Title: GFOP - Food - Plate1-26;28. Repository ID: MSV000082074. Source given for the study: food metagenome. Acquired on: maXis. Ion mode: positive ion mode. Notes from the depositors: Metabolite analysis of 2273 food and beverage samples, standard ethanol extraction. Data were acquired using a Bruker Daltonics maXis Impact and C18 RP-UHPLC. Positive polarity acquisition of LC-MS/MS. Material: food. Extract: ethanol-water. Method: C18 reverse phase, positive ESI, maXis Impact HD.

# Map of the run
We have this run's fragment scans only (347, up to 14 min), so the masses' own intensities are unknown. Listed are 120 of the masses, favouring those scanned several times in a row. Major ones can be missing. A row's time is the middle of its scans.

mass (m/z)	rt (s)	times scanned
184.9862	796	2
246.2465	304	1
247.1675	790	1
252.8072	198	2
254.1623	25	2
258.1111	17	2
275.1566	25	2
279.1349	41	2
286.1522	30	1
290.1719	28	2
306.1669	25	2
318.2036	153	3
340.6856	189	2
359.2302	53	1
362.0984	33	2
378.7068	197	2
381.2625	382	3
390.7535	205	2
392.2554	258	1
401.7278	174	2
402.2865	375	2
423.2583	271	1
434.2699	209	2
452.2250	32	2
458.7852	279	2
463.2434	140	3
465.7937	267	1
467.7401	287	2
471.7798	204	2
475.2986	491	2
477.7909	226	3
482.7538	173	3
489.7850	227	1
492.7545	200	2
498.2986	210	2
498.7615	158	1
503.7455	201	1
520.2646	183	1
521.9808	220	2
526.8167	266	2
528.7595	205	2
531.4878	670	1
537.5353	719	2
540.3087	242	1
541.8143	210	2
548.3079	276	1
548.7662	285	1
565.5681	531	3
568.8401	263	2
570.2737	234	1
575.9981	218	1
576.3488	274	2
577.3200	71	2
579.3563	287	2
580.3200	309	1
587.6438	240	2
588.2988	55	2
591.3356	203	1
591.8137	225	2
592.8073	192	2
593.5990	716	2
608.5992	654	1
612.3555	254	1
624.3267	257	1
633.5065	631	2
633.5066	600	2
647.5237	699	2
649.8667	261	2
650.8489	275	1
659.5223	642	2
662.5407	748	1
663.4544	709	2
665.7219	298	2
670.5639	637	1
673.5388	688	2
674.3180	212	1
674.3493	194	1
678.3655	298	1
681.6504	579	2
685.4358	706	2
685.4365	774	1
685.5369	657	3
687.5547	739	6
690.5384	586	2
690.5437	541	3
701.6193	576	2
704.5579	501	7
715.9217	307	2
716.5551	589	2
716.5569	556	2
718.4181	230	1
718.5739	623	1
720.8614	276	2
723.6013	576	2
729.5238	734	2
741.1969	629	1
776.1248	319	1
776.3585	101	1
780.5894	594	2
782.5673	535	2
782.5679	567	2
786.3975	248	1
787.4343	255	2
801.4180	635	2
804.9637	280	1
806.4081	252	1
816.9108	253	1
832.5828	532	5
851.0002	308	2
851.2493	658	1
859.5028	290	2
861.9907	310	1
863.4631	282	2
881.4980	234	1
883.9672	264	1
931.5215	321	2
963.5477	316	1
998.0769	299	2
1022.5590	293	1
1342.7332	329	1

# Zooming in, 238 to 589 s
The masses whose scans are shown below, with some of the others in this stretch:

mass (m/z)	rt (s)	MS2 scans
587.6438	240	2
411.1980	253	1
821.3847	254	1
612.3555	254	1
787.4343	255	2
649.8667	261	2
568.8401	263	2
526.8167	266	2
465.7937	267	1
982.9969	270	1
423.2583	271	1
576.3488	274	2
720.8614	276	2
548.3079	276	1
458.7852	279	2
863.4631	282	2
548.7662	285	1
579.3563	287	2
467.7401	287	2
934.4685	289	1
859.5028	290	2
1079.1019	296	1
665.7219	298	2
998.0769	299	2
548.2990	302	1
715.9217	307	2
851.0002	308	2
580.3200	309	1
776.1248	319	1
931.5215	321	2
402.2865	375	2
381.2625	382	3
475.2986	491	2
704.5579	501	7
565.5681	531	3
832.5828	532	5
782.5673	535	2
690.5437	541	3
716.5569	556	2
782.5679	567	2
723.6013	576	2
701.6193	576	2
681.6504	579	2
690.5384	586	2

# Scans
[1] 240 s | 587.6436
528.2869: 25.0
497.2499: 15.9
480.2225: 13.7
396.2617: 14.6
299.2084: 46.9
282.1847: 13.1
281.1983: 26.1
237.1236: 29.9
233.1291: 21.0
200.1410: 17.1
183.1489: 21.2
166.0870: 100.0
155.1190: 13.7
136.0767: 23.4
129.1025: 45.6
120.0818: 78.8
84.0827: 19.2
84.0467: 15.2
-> Low-mass fragments fit 136.0767 C8H10NO+, 129.1025 C6H13N2O+, 120.0818 C8H10N+. Commonly read as 136.0767 (tyrosine immonium), 120.0818 (phenylalanine immonium), though other structures fit. No confident formula. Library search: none.

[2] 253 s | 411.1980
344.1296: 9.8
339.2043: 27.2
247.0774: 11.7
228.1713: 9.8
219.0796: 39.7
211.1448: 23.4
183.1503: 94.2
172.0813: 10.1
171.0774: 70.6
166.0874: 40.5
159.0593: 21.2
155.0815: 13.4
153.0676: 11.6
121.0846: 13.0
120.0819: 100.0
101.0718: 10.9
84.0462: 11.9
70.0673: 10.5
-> Low-mass fragments fit 101.0718 C4H9N2O+. No confident formula. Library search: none.

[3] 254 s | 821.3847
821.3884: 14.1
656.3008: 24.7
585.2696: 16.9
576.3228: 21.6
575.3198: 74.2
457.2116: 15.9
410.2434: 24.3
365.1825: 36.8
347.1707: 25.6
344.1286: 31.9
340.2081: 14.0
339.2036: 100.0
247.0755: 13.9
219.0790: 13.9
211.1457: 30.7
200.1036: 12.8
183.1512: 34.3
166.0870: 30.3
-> C37H57N8O11S+; most likely C37H56N8O11S as [M+H]+. No structure assigned. Likely class: Carboxylic acids and derivatives.
Assigned peaks: 200.1036: C8H14N3O3+ | 821.3884: C37H57N8O11S+ (precursor)
Ranked candidates for C37H56N8O11S [M+H]+: CCC(C)C(NC(=O)C1CCCN1C(=O)C(CCSC)NC(=O)C(N)CC(=O)O)C(=O)NC(CCC(N)=O)C(=O)NC(C)C(=O)NC(Cc1ccccc1)C(=O)O, p=21% | CCC(C)C(NC(=O)C1CCCN1C(=O)C(CC(=O)O)NC(=O)C(N)CCSC)C(=O)NC(CCC(N)=O)C(=O)NC(C)C(=O)NC(Cc1ccccc1)C(=O)O (in silico), p=7% | none of these, p=72%

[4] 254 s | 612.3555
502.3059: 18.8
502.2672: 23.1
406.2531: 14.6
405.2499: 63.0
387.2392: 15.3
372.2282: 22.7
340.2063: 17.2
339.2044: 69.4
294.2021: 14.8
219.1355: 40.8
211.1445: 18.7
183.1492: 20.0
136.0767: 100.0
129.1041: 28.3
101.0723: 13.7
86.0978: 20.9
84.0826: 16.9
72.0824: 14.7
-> Low-mass fragments fit 136.0767 C8H10NO+. Commonly read as 136.0767 (tyrosine immonium), though other structures fit. No confident formula. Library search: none.

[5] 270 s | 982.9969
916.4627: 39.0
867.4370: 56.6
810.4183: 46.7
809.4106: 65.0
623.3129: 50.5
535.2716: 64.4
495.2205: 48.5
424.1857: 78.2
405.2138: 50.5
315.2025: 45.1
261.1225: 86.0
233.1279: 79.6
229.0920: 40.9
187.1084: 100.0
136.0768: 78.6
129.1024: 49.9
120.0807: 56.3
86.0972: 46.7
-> Low-mass fragments fit 120.0807 C8H10N+, 86.0972 C5H12N+. Commonly read as 120.0807 (phenylalanine immonium), 86.0972 (leucine or isoleucine immonium), though other structures fit. No confident formula. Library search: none.

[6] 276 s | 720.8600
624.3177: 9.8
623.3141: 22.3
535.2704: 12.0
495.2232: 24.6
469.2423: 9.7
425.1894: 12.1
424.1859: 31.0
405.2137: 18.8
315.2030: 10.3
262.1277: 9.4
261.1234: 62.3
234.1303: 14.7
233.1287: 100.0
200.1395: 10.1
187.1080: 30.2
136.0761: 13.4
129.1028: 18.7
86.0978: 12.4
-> Low-mass fragments fit 136.0761 C8H10NO+, 129.1028 C6H13N2O+. No confident formula. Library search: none.

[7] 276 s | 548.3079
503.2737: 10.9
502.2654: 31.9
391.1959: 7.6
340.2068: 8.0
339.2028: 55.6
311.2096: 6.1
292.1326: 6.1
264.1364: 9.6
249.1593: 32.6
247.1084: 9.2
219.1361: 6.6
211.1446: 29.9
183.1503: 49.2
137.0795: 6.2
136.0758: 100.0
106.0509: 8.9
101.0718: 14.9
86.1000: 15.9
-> Tentative composition C26H46NO11+. A better scan would help confirm this.
Assigned peaks: 264.1364: C18H18NO+ | 292.1326: C19H18NO2+ | 339.2028: C15H31O8+ | 391.1959: C18H31O9+ | 502.2654: C24H40NO10+ | 503.2737: C24H41NO10+•

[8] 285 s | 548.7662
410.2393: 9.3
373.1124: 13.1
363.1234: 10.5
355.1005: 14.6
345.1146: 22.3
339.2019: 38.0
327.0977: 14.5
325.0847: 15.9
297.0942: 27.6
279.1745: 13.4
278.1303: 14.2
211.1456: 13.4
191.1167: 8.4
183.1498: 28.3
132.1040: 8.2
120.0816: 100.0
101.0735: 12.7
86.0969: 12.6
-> Low-mass fragments fit 120.0816 C8H10N+, 86.0969 C5H12N+. Commonly read as 120.0816 (phenylalanine immonium), though other structures fit. No confident formula. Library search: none.

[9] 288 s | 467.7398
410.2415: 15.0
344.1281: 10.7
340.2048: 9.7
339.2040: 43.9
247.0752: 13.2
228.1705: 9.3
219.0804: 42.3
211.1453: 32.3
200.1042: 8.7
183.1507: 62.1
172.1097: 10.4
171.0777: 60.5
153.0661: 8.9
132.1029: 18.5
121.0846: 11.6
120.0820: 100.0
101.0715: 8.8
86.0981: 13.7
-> Low-mass fragments fit 132.1029 C6H14NO2+, 101.0715 C4H9N2O+. No confident formula. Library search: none.

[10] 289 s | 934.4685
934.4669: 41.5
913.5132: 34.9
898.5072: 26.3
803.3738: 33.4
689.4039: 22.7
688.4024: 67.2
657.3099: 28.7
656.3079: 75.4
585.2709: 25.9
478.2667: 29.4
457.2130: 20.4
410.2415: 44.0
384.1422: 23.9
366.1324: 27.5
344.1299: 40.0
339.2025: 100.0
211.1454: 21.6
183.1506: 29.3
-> C43H68N9O12S+; most likely C43H67N9O12S as [M+H]+. No structure assigned. Likely class: Polypeptides.

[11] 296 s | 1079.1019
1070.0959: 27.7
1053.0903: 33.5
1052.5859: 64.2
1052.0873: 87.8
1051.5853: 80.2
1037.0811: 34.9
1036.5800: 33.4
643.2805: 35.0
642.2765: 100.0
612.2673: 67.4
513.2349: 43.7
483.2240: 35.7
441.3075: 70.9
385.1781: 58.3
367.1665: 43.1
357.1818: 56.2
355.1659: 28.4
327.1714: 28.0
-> Losses from the precursor: HCN to 1052.0873. No confident formula. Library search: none.

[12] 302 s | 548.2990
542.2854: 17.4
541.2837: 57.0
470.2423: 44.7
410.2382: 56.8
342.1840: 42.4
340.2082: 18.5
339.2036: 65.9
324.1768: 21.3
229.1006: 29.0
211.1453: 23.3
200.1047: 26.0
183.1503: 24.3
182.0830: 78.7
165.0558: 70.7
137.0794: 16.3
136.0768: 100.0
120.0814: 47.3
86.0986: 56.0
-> Low-mass fragments fit 120.0814 C8H10N+. Commonly read as 120.0814 (phenylalanine immonium), though other structures fit. No confident formula. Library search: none.

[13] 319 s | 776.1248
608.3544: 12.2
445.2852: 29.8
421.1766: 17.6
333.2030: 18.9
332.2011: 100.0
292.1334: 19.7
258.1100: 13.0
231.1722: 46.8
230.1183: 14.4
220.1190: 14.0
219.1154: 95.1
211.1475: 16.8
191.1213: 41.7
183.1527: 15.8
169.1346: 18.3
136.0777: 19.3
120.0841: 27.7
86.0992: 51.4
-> Low-mass fragments fit 169.1346 C9H17N2O+. No confident formula. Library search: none.

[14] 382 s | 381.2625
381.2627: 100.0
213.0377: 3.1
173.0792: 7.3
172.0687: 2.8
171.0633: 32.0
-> Tentative composition C20H38NaO5+.
Assigned peaks: 171.0633: C6H12NaO4+ | 173.0792: C6H14NaO4+ | 381.2627: C20H38NaO5+ (precursor)

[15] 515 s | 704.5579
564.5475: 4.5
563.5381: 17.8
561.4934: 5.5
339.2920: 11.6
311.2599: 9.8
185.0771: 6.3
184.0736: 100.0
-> Tentative composition C39H79NO7P+. Likely class: Glycerophospholipids.
Assigned peaks: 184.0736: C5H15NO4P+ | 339.2920: C24H37N+• | 563.5381: C37H71O3+

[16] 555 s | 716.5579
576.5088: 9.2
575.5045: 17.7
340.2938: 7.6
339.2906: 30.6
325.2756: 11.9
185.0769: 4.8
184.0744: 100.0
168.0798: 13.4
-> [M+H]+ of PC O-32:2, C40H78NO7P (rule-based lipid annotation).
Assigned peaks: 168.0798: C12H10N+ | 339.2906: C21H39O3+ | 575.5045: C37H67O4+ | 576.5088: C33H71NO4P+

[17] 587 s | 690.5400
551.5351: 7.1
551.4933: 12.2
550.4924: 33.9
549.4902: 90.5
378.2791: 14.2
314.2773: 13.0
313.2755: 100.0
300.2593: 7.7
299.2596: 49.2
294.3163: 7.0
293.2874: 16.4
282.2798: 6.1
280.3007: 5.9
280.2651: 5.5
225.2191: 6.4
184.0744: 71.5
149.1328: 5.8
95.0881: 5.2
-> ether phosphatidylcholine; PC O-30:1; C38H76NO7P; [M+H]+.
Assigned peaks: 149.1328: C11H17+ | 280.2651: C18H34NO+ | 280.3007: C19H38N+ | 282.2798: C18H36NO+ | 294.3163: C20H40N+ | 299.2596: C18H35O3+ | 313.2755: C19H37O3+ | 549.4902: C35H65O4+

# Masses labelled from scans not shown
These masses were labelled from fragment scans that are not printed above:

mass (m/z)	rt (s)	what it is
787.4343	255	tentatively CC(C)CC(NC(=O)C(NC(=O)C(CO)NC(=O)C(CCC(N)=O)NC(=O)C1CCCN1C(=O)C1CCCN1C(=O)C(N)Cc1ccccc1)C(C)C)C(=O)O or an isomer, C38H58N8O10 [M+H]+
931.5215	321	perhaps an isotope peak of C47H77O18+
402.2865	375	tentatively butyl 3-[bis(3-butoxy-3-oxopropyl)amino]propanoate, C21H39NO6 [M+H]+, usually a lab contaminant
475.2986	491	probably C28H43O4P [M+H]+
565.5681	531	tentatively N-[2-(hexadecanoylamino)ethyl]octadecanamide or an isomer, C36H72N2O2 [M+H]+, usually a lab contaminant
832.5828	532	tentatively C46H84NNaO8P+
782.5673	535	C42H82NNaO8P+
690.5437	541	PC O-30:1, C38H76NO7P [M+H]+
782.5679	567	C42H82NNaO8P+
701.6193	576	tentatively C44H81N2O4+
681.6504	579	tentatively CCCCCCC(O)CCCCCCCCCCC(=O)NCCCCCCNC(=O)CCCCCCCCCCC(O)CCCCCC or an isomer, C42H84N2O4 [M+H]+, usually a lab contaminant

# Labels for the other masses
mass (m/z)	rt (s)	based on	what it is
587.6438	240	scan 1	unknown
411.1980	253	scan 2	unknown
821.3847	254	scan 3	probably C37H56N8O11S [M+H]+
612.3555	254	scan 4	unknown
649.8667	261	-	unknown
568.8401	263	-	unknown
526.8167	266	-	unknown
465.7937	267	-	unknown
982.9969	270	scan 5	unknown
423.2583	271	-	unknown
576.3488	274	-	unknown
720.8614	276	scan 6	unknown
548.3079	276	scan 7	tentatively C26H46NO11+
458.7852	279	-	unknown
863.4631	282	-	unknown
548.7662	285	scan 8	unknown
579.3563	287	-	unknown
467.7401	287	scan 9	unknown
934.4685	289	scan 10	probably C43H67N9O12S [M+H]+
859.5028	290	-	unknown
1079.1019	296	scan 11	unknown
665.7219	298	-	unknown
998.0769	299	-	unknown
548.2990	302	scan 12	unknown
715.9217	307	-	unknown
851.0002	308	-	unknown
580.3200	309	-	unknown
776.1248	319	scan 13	unknown
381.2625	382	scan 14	tentatively C20H38NaO5+
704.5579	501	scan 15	tentatively C39H79NO7P+
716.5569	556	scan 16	PC O-32:2, C40H78NO7P [M+H]+
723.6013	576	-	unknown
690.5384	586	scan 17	PC O-30:1, C38H76NO7P [M+H]+